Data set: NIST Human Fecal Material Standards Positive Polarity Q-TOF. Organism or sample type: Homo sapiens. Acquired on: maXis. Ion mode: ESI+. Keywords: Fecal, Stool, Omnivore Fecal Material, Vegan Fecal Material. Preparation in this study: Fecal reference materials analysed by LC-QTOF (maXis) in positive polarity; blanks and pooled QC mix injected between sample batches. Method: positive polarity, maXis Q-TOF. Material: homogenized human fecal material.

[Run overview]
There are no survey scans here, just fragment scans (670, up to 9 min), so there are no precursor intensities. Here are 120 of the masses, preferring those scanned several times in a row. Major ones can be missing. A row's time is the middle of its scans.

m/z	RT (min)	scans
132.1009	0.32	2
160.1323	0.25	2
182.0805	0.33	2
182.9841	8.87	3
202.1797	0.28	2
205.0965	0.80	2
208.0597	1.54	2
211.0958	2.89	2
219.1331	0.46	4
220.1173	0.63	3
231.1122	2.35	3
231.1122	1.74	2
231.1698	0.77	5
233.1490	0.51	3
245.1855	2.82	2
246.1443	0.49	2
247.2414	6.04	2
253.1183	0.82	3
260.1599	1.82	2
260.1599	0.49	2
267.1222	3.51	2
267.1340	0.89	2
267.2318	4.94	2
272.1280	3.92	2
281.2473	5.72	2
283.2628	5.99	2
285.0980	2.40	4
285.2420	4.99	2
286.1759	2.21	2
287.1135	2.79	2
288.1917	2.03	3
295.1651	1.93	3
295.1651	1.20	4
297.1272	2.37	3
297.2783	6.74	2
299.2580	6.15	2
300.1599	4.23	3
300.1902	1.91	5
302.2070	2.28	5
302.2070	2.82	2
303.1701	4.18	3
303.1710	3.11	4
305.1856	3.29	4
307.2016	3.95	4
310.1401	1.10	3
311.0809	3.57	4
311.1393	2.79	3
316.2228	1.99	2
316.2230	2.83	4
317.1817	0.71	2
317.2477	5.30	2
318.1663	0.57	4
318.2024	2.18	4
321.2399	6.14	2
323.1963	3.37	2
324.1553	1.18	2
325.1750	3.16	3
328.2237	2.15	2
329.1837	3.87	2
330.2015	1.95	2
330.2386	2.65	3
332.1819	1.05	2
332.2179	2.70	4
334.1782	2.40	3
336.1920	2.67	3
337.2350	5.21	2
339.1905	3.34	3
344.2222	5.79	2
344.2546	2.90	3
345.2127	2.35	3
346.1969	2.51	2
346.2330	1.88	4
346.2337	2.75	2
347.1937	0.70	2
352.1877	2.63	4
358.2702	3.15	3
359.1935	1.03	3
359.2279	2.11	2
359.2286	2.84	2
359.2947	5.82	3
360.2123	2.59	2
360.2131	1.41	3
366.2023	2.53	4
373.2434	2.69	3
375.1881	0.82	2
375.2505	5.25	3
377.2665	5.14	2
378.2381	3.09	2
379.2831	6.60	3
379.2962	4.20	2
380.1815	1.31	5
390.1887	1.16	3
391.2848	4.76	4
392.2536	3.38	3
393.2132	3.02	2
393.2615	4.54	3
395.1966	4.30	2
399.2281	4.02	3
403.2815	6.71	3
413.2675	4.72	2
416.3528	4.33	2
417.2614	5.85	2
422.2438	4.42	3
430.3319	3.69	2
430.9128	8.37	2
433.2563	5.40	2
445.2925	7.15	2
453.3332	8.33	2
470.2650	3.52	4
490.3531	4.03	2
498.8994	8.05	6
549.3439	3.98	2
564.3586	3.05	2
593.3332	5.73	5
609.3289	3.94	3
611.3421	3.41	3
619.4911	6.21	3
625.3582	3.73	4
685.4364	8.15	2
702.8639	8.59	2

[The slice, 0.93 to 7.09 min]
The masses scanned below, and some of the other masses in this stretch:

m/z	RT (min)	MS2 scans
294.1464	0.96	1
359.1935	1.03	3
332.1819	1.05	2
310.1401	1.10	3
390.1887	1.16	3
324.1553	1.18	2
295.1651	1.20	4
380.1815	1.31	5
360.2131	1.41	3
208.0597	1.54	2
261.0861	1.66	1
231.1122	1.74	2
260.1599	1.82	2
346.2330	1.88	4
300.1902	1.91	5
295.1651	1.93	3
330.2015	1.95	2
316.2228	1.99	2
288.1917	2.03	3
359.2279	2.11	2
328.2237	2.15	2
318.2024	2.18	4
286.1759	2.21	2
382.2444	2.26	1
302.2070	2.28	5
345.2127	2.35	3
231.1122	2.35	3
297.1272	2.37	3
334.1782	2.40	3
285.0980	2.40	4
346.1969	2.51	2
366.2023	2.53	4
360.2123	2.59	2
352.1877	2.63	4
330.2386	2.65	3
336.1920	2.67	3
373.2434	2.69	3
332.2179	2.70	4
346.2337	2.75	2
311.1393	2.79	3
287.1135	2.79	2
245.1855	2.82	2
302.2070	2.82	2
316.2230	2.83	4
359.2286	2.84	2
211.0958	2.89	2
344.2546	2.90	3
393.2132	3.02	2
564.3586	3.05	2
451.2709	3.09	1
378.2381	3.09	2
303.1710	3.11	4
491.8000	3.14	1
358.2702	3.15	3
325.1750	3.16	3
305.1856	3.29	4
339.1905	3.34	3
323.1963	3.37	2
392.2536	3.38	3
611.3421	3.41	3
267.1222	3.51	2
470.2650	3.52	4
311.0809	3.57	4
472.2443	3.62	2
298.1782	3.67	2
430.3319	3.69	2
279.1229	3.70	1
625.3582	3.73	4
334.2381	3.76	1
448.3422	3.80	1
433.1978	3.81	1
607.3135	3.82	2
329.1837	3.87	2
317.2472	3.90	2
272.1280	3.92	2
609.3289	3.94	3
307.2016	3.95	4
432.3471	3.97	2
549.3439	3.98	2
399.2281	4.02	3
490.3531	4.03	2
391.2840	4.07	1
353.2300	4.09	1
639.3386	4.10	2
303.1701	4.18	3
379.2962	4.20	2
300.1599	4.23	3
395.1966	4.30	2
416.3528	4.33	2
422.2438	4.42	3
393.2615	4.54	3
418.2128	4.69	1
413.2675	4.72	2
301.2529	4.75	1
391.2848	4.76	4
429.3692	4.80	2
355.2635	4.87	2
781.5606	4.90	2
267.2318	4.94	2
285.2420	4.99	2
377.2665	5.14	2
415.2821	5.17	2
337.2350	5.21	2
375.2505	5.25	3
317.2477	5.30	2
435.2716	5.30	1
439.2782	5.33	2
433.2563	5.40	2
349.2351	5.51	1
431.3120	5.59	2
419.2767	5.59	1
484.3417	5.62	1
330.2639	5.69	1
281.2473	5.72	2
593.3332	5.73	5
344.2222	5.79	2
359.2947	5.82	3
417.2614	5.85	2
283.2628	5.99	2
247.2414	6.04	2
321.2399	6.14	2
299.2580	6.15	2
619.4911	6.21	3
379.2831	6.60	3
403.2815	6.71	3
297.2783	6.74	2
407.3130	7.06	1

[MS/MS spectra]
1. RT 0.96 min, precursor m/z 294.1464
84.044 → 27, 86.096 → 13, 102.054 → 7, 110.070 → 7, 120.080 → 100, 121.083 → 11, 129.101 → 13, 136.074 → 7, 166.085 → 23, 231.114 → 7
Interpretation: Best ion formula, uncertain: C17H21NNaO2+. (p = 0.66).
Fragment ions: 84.044: C4H6NO+ | 86.096: C5H12N+ | 102.054: C4H8NO2+ | 136.074: C8H10NO+ | 166.085: C9H12NO2+

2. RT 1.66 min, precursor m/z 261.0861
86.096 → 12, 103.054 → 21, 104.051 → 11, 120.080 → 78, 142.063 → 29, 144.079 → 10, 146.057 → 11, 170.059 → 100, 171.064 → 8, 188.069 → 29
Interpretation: Best ion formula, uncertain: C13H13N2O4+. (p = 0.59).
Fragment ions: 103.054: C8H7+ | 142.063: C10H8N+ | 170.059: C11H8NO+ | 188.069: C11H10NO2+
Chance of each structure for C13H12N2O4 [M+H]+: 17% O=CC(=O)NC(Cc1c[nH]c2ccccc12)C(=O)O (in silico) | 83% none of these

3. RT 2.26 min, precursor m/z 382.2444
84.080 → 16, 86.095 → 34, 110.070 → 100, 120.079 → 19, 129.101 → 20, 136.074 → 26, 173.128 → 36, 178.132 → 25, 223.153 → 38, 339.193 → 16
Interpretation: Likely formula C18H31N5O4 ([M+H]+, ion C18H32N5O4+). (p = 0.98).
Fragment ions: 84.080: C5H10N+ | 86.095: C5H12N+ | 110.070: C5H8N3+ | 129.101: C6H13N2O+ | 136.074: C8H10NO+ | 173.128: C8H17N2O2+ | 178.132: C10H16N3+ | 223.153: C11H19N4O+
Chance of each structure for C18H31N5O4 [M+H]+: 7% CCC(C)C(NC(=O)C(NC(=O)C(N)Cc1cnc[nH]1)C(C)CC)C(=O)O | 3% CCC(C)C(NC(=O)C(N)Cc1cnc[nH]1)C(=O)NC(CC(C)C)C(=O)O | 90% none of these

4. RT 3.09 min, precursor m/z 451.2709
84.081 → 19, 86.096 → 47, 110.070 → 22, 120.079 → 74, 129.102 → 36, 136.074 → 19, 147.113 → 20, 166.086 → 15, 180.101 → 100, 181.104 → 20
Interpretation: By mass alone: 166.086 C9H12NO2+, 129.102 C6H13N2O+, 110.070 C5H8N3+, 86.096 C5H12N+, 84.081 C5H10N+.

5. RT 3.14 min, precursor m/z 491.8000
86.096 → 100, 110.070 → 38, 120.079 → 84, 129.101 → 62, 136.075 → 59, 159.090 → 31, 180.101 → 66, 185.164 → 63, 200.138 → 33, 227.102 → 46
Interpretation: By mass alone: 159.090 C10H11N2+, 136.075 C8H10NO+, 129.101 C6H13N2O+, 86.096 C5H12N+.

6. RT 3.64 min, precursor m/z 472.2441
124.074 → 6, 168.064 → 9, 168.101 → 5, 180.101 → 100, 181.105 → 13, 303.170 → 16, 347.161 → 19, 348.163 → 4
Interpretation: By mass alone: 168.064 C8H10NO3+. Candidate ion formulas, none certain: C25H34N3O6+, score 0.32.

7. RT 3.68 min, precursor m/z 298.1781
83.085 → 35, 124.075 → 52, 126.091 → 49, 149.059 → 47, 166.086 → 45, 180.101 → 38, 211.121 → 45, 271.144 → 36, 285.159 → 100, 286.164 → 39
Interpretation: By mass alone: 166.086 C9H12NO2+, 126.091 C7H12NO+, 124.075 C7H10NO+, 83.085 C6H11+.

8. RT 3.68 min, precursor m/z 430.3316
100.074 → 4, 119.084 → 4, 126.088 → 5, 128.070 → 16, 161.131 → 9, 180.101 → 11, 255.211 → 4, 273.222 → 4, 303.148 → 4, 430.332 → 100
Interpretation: By mass alone: 161.131 C12H17+, 119.084 C9H11+. Candidate ion formulas, none certain: C27H44NO3+, score 0.21.

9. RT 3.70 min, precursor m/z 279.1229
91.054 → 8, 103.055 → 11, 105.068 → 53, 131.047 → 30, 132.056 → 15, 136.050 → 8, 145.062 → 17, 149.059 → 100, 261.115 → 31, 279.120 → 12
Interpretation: By mass alone: 105.068 C8H9+, 91.054 C7H7+.

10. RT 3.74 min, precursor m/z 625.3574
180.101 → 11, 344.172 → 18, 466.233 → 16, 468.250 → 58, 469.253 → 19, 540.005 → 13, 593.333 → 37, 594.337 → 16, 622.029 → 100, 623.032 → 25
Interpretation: Likely formula C34H48N4O7 ([M+H]+, ion C34H49N4O7+).

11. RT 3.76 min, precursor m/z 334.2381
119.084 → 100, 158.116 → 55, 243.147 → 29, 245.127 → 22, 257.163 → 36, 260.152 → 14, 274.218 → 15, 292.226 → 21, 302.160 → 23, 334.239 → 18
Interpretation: Best ion formula, uncertain: C20H32NO3+. A better scan would help confirm this.

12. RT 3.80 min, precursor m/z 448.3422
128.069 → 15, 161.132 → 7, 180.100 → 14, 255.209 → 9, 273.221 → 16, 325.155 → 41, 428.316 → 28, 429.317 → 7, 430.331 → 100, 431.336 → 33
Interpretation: Composition C27H46NO4+; not identified further. A better scan would help confirm this.

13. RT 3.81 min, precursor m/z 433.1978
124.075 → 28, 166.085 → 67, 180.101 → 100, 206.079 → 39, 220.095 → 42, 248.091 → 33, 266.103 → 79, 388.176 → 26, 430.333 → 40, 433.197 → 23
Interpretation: Unassigned.

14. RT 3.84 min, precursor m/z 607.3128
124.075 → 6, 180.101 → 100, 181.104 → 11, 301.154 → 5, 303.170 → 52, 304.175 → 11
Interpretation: Likely formula C33H42N4O7 ([M+H]+, ion C33H43N4O7+). (p = 0.89).
Fragment ions: 124.075: C7H10NO+ | 180.101: C10H14NO2+

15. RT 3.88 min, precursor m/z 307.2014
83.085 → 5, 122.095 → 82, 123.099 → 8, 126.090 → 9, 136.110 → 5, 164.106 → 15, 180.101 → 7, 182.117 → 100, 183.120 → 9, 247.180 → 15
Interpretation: Best ion formula, uncertain: C17H27N2O3+. (p = 0.51).
Fragment ions: 83.085: C6H11+ | 122.095: C8H12N+ | 126.090: C7H12NO+ | 136.110: C9H14N+ | 164.106: C10H14NO+ | 180.101: C10H14NO2+ | 182.117: C10H16NO2+

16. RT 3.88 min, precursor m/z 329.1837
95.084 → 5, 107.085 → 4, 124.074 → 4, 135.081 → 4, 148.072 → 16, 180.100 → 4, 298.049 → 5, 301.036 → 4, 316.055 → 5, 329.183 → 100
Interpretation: Best ion formula, uncertain: C17H26N2NaO3+. (p = 0.53).
Fragment ions: 95.084: C7H11+ | 107.085: C8H11+ | 124.074: C7H10NO+ | 148.072: C7H11NNaO+ | 180.100: C10H14NO2+ | 329.183: precursor

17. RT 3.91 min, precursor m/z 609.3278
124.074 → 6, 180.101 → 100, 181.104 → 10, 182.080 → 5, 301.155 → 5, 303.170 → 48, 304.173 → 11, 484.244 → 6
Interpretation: Likely formula C33H44N4O7 ([M+H]+, ion C33H45N4O7+). (p = 0.87).
Fragment ions: 124.074: C7H10NO+ | 180.101: C10H14NO2+ | 182.080: C9H12NO3+ | 303.170: C20H21N3+• | 484.244: C31H34NO4+

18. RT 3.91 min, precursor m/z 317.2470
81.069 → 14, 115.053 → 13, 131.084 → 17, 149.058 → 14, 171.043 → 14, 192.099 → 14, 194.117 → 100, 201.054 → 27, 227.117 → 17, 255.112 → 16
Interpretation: Composition C21H33O2+; not identified further. Some main peaks are unassigned, so the spectrum may be mixed.

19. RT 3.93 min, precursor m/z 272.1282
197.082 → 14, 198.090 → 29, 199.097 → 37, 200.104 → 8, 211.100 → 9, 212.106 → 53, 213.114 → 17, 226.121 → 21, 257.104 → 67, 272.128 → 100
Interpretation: Best ion formula, uncertain: C16H18NO3+. The call may need more than this one scan. (p = 0.72).
Fragment ions: 197.082: C13H11NO+• | 198.090: C13H12NO+ | 199.097: C13H13NO+• | 200.104: C13H14NO+ | 212.106: C14H14NO+ | 213.114: C14H15NO+• | 226.121: C15H16NO+ | 272.128: precursor

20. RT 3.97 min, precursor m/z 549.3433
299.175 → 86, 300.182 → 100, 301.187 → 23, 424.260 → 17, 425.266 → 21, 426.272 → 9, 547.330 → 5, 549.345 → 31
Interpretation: Likely formula C32H44N4O4 ([M+H]+, ion C32H45N4O4+). A better scan would help confirm this. (p = 0.86).
Fragment ions: 299.175: C23H23+ | 300.182: C18H24N2O2+• | 424.260: C30H34NO+ | 425.266: C27H37O4+ | 549.345: precursor

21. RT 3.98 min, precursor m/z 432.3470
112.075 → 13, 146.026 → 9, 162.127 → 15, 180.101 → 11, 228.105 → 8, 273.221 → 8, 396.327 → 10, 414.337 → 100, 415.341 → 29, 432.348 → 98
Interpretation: By mass alone: 162.127 C11H16N+, 112.075 C6H10NO+.

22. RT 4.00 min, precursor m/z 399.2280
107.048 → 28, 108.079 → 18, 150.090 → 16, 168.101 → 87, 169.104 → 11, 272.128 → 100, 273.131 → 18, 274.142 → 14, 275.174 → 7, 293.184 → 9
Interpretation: Likely formula C23H30N2O4 ([M+H]+, ion C23H31N2O4+). A better scan would help confirm this. (p = 0.77).
Fragment ions: 107.048: C7H7O+ | 108.079: C7H10N+ | 150.090: C9H12NO+ | 168.101: C9H14NO2+ | 274.142: C16H20NO3+ | 275.174: C16H23N2O2+ | 293.184: C16H25N2O3+

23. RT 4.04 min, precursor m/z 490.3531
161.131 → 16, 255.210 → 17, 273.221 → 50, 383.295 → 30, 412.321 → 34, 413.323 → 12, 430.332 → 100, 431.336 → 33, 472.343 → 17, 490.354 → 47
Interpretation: Best ion formula, uncertain: C29H48NO5+. A better scan would help confirm this.

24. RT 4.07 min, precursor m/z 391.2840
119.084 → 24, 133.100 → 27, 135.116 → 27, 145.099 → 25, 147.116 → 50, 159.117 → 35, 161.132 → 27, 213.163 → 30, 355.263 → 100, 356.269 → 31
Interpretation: Likely formula C24H38O4 ([M+H]+, ion C24H39O4+). (p = 0.79).
Fragment ions: 119.084: C9H11+ | 133.100: C10H13+ | 135.116: C10H15+ | 145.099: C11H13+ | 147.116: C11H15+ | 159.117: C12H15+ | 161.132: C12H17+ | 213.163: C16H21+
Chance of each structure: 16% CC(CCC(=O)O)C1CCC2C3CC(=O)C4CC(O)CCC4(C)C3CCC12C as [M+H]+ | 6% 3beta,7beta-Dihydroxychol-5-en-24-oic Acid, CC(CCC(=O)O)C1CCC2C3C(O)C=C4CC(O)CCC4(C)C3CCC12C as [M+H]+ | 4% Muricholic acid, CC(CCC(=O)O)C1CCC2C3C(O)C(O)C4CC(O)CCC4(C)C3CCC12C as [M+H-H2O]+ | 4% 12alpha-hydroxy-3-oxo-5beta-cholan-24-oate, CC(CCC(=O)O)C1CCC2C3CCC4CC(=O)CCC4(C)C3CC(O)C12C as [M+H]+ | 70% none of these

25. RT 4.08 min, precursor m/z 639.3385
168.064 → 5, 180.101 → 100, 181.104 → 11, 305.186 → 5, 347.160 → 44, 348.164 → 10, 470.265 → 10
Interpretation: Likely formula C34H46N4O8 ([M+H]+, ion C34H47N4O8+). (p = 0.77).
Fragment ions: 168.064: C8H10NO3+ | 180.101: C10H14NO2+ | 470.265: C31H36NO3+

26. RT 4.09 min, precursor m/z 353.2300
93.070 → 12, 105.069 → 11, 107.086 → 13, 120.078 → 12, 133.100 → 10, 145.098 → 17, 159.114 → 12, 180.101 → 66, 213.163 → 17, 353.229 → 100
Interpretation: Best ion formula, uncertain: C20H33O5+. A better scan would help confirm this.

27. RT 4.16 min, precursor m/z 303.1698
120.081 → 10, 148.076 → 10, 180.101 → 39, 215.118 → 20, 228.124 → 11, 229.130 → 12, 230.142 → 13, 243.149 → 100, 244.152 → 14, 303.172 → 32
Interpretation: Likely formula C17H22N2O3 ([M+H]+, ion C17H23N2O3+).

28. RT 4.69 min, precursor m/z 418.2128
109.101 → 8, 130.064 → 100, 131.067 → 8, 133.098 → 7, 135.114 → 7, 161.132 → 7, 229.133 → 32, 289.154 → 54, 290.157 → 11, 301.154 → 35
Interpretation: Likely formula C25H27N3O3 ([M+H]+, ion C25H28N3O3+). (p = 0.83).
Fragment ions: 109.101: C8H13+ | 130.064: C9H8N+ | 161.132: C12H17+ | 229.133: C14H17N2O+ | 289.154: C16H21N2O3+ | 301.154: C20H19N3+•

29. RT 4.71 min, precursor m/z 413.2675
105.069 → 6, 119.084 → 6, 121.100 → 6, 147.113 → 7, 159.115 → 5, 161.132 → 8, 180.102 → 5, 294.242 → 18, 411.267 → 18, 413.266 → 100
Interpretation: By mass alone: 161.132 C12H17+, 159.115 C12H15+, 121.100 C9H13+, 119.084 C9H11+, 105.069 C8H9+.

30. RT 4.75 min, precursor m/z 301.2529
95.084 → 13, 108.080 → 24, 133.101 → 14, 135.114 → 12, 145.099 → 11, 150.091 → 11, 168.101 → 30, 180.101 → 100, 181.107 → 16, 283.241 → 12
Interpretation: Best ion formula, uncertain: C21H33O+. Some main peaks are unassigned, so the spectrum may be mixed.

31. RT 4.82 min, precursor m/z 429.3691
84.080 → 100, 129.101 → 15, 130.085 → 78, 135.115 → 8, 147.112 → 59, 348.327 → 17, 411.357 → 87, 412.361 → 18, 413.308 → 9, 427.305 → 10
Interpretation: Tentatively 6-amino-2-(12-hydroxyoctadecanoylamino)hexanoic acid, CCCCCCC(O)CCCCCCCCCCC(=O)NC(CCCCN)C(=O)O or a related isomer (C24H48N2O4, [M+H]+). (p = 0.52).
Fragment ions: 84.080: C5H10N+ | 129.101: C6H13N2O+ | 130.085: C6H12NO2+ | 135.115: C10H15+ | 147.112: C6H15N2O2+
Chance of each structure for C24H48N2O4 [M+H]+: 26% 6-amino-2-(12-hydroxyoctadecanoylamino)hexanoic acid, CCCCCCC(O)CCCCCCCCCCC(=O)NC(CCCCN)C(=O)O | 3% CCCCCCC(O)CCCCCCCCCCC(=O)NCCCCC(N)C(=O)O (in silico) | 71% none of these

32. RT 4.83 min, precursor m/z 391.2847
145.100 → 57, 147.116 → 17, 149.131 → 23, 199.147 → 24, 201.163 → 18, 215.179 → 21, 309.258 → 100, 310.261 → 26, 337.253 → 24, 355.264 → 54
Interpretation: Level 2: 12-Ketolithocholic acid | C24H38O4 | [M+H]+ | CC(CCC(=O)O)C1CCC2C3CCC4CC(O)CCC4(C)C3CC(=O)C12C A positional isomer or stereoisomer could give the same spectrum.
Fragment ions: 145.100: C11H13+ | 147.116: C11H15+ | 149.131: C11H17+ | 199.147: C15H19+ | 201.163: C15H21+ | 215.179: C16H23+

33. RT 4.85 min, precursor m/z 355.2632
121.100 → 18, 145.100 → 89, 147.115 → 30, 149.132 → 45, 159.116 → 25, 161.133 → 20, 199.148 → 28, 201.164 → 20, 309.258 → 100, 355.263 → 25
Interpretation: Composition C24H35O2+; not identified further. May be an in-source fragment. (p = 1.00).
Fragment ions: 121.100: C9H13+ | 145.100: C11H13+ | 147.115: C11H15+ | 149.132: C11H17+ | 159.116: C12H15+ | 355.263: precursor

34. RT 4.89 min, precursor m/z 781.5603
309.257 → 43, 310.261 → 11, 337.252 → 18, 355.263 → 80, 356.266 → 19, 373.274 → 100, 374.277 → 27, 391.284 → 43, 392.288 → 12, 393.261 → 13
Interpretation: Composition C48H77O8+; not identified further. Another ion of the same compound would help confirm this.

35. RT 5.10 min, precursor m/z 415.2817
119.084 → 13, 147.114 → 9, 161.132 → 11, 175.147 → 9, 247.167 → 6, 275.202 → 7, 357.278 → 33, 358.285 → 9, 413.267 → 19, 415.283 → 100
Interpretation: By mass alone: 161.132 C12H17+, 119.084 C9H11+.

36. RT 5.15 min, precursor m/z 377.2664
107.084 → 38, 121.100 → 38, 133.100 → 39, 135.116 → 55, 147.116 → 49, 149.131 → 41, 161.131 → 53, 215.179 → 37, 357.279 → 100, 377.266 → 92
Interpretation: Best ion formula, uncertain: C23H37O4+. (p = 0.79).
Fragment ions: 107.084: C8H11+ | 121.100: C9H13+ | 133.100: C10H13+ | 135.116: C10H15+ | 147.116: C11H15+ | 149.131: C11H17+ | 161.131: C12H17+ | 377.266: precursor

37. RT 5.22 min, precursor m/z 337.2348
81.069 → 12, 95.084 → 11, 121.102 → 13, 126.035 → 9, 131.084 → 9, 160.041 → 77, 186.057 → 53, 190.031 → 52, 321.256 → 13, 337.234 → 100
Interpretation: Best ion formula, uncertain: C20H33O4+. Some main peaks are unassigned, so the spectrum may be mixed.

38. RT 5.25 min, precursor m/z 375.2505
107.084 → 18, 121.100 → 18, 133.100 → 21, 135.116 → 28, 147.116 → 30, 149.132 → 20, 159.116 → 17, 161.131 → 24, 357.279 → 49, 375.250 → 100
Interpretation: Best ion formula, uncertain: C23H35O4+. (p = 0.78).
Fragment ions: 107.084: C8H11+ | 121.100: C9H13+ | 133.100: C10H13+ | 135.116: C10H15+ | 147.116: C11H15+ | 149.132: C11H17+ | 159.116: C12H15+ | 161.131: C12H17+ | 375.250: precursor

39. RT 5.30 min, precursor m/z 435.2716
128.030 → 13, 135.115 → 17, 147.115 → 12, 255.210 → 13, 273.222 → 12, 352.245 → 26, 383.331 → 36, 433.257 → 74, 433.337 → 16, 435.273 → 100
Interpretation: Best ion formula, uncertain: C25H39O6+. A better scan would help confirm this.

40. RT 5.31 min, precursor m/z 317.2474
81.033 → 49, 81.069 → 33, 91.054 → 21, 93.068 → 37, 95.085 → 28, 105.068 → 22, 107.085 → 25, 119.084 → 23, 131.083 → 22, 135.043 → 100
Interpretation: Composition C21H33O2+; not identified further. A better scan would help confirm this. (p = 0.97).
Fragment ions: 81.033: C5H5O+ | 81.069: C6H9+ | 91.054: C7H7+ | 93.068: C7H9+ | 95.085: C7H11+ | 105.068: C8H9+ | 107.085: C8H11+ | 119.084: C9H11+ | 135.043: C8H7O2+
Chance of each structure for C21H32O2 [M+H]+: 10% CCCCCC(=O)C=CC=CCCCCCCCc1ccco1 (in silico) | 90% none of these

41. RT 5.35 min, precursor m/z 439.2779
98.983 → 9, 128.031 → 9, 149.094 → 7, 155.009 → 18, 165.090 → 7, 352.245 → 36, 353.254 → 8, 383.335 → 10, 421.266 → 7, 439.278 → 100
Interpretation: Neutral losses: H2O to 421.266.

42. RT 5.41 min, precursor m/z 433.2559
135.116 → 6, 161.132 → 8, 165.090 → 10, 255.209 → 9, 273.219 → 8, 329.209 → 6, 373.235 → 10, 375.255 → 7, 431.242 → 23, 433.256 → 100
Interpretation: By mass alone: 161.132 C12H17+, 135.116 C10H15+.

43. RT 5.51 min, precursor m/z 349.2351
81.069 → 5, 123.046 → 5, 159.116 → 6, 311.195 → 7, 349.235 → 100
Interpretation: Best ion formula, uncertain: C21H33O4+. A better scan would help confirm this.

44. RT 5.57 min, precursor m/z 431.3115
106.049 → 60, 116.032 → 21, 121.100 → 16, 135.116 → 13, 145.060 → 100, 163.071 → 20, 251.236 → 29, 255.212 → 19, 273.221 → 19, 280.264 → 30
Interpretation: Tentatively N-3-hydroxy-13-methyl-hexadecanoyl glycyl-serine, CC(C)CCCCCCCCCCCC(O)CC(=O)NCC(=O)NC(CO)C(=O)O or a related isomer (C22H42N2O6, [M+H]+). (p = 0.61).
Fragment ions: 106.049: C3H8NO3+ | 116.032: C4H6NO3+ | 121.100: C9H13+ | 135.116: C10H15+ | 145.060: C5H9N2O3+ | 163.071: C5H11N2O4+ | 251.236: C17H31O+

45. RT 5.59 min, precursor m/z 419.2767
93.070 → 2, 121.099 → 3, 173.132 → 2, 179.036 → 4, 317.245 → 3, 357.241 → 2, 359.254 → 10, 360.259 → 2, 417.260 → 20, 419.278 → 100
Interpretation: Neutral losses: C2H4O2 to 359.254. By mass alone: 173.132 C13H17+, 93.070 C7H9+. Candidate ion formulas, none certain: C25H39O5+, score 0.14.

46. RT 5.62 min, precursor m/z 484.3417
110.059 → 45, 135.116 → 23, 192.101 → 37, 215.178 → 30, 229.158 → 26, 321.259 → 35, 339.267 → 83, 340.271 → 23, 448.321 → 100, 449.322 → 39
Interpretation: Likely formula C30H45NO4 ([M+H]+, ion C30H46NO4+). (p = 0.98). Class: Steroids and steroid derivatives.
Fragment ions: 110.059: C6H8NO+ | 135.116: C10H15+ | 215.178: C16H23+ | 339.267: C24H35O+
Chance of each structure for C30H45NO4 [M+H]+: 13% CC(CCC(=O)Nc1ccccc1O)C1CCC2C3CCC4CC(O)CCC4(C)C3CC(O)C12C (in silico) | 87% none of these

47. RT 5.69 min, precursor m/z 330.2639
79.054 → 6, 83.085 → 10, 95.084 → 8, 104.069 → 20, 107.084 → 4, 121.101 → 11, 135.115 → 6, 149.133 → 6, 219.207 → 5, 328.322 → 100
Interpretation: Best ion formula, uncertain: C18H36NO4+. The call may need more than this one scan. Some main peaks are unassigned, so the spectrum may be mixed.

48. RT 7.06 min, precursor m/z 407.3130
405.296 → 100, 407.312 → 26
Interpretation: Candidate ion formulas, none certain: C25H43O4+, score 0.14.

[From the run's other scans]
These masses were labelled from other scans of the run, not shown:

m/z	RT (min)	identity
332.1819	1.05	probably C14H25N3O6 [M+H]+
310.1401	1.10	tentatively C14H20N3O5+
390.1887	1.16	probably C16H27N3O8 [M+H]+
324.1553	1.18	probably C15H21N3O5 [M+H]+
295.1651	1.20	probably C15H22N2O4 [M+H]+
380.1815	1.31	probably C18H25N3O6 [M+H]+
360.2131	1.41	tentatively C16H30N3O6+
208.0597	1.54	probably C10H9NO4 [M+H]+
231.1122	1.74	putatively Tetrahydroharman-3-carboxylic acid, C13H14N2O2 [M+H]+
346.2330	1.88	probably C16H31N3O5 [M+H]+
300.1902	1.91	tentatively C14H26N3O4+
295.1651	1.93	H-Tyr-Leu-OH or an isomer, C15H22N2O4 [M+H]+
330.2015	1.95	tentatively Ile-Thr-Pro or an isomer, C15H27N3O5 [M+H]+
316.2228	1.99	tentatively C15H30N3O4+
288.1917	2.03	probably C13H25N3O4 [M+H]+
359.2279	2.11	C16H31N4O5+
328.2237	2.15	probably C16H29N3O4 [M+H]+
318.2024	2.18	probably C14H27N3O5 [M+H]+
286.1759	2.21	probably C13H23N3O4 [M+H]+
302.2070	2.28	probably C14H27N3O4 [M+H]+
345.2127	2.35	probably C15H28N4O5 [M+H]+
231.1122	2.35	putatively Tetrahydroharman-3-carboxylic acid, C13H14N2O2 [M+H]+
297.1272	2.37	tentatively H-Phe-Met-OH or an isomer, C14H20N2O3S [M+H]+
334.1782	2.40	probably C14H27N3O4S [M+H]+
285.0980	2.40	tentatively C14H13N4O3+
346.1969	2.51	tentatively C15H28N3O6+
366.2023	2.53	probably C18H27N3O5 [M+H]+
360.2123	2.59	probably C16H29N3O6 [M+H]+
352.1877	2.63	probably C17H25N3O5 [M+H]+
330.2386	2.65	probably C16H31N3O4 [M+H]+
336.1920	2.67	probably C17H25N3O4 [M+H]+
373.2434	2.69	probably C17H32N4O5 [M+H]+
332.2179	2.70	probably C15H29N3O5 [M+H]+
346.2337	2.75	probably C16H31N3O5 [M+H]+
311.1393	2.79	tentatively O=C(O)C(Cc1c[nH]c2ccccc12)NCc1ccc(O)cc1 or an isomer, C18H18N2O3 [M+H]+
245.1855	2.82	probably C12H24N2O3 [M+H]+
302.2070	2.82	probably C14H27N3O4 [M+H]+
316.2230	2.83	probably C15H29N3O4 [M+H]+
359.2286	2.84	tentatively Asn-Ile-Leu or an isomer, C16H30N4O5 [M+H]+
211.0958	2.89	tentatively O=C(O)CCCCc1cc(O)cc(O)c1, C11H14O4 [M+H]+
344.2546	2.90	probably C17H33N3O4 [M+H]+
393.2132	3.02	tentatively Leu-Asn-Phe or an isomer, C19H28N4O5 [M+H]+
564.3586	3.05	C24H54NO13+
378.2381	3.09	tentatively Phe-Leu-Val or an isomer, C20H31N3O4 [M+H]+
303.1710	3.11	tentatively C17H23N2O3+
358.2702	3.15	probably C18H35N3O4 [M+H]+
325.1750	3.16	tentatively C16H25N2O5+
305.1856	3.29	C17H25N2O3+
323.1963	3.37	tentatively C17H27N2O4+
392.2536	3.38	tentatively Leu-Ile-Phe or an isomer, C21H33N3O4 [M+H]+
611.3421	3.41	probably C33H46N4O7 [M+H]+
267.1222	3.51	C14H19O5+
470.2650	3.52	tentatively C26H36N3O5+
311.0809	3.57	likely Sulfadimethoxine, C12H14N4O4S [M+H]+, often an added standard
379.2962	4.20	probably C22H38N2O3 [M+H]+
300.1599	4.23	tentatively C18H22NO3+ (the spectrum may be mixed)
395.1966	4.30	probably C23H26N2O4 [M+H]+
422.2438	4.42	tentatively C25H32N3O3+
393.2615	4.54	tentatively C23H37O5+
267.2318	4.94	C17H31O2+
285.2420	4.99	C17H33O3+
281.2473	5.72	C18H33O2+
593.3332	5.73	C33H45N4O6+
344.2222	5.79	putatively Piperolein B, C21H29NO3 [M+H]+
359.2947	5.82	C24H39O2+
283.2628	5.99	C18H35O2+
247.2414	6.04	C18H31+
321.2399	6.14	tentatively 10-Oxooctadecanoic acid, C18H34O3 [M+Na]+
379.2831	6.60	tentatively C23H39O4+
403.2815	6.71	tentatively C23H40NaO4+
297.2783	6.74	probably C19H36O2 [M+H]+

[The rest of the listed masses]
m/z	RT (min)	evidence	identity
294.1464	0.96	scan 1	tentatively C17H21NNaO2+
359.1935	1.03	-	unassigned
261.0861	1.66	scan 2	tentatively C13H13N2O4+
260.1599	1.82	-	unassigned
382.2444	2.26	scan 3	probably C18H31N5O4 [M+H]+
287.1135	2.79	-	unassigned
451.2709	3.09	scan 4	unassigned
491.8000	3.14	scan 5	unassigned
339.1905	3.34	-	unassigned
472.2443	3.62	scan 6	unassigned
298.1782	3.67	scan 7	unassigned
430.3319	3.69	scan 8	unassigned
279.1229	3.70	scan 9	unassigned
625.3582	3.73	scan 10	probably C34H48N4O7 [M+H]+
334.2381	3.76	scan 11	tentatively C20H32NO3+
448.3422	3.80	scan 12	probably C27H46NO4+
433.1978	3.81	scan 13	unassigned
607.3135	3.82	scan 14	probably C33H42N4O7 [M+H]+
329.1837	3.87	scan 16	tentatively C17H26N2NaO3+
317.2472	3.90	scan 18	probably C21H33O2+ (the spectrum may be mixed)
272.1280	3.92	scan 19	tentatively C16H18NO3+
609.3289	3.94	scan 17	probably C33H44N4O7 [M+H]+
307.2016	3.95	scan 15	tentatively C17H27N2O3+
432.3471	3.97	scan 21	unassigned
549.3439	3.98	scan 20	probably C32H44N4O4 [M+H]+
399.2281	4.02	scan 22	probably C23H30N2O4 [M+H]+
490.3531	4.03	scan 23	tentatively C29H48NO5+
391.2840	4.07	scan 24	probably C24H38O4 [M+H]+
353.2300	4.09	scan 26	tentatively C20H33O5+
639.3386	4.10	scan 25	probably C34H46N4O8 [M+H]+
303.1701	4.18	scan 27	probably C17H22N2O3 [M+H]+
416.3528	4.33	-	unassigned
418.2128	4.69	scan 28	probably C25H27N3O3 [M+H]+
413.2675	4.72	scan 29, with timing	probably [M+Na]+ of the molecule that gives 391.2848 (putatively 12-Ketolithocholic acid)
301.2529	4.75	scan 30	tentatively C21H33O+ (the spectrum may be mixed)
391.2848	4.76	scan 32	putatively 12-Ketolithocholic acid, C24H38O4 [M+H]+
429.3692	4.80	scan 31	tentatively 6-amino-2-(12-hydroxyoctadecanoylamino)hexanoic acid or an isomer, C24H48N2O4 [M+H]+
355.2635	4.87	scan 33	C24H35O2+
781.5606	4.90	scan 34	probably C48H77O8+
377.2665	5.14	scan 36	tentatively C23H37O4+
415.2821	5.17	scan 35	unassigned
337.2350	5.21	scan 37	tentatively C20H33O4+ (the spectrum may be mixed)
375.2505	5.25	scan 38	tentatively C23H35O4+
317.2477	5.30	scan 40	probably C21H33O2+
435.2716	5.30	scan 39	tentatively C25H39O6+
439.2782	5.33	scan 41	unassigned
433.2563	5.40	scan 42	unassigned
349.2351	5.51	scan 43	tentatively C21H33O4+
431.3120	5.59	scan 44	tentatively N-3-hydroxy-13-methyl-hexadecanoyl glycyl-serine or an isomer, C22H42N2O6 [M+H]+
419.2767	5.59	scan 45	unassigned
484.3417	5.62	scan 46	probably C30H45NO4 [M+H]+
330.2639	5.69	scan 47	tentatively C18H36NO4+ (the spectrum may be mixed)
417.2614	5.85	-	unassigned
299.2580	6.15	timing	probably [M+H]+ of the molecule that gives 321.2399 (tentatively 10-Oxooctadecanoic acid)
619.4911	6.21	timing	probably [2M+Na]+ of the molecule that gives 321.2399 (tentatively 10-Oxooctadecanoic acid)
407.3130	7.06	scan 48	unassigned

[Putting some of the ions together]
- At 4.76 min, 2 masses probably come from one molecule, putatively 12-Ketolithocholic acid (C24H38O4): 391.2848 [M+H]+ and 413.2675 [M+Na]+.
- At 6.14 min, 3 masses probably come from one molecule, tentatively 10-Oxooctadecanoic acid (C18H34O3): 321.2399 [M+Na]+, 299.2580 [M+H]+ and 619.4911 [2M+Na]+.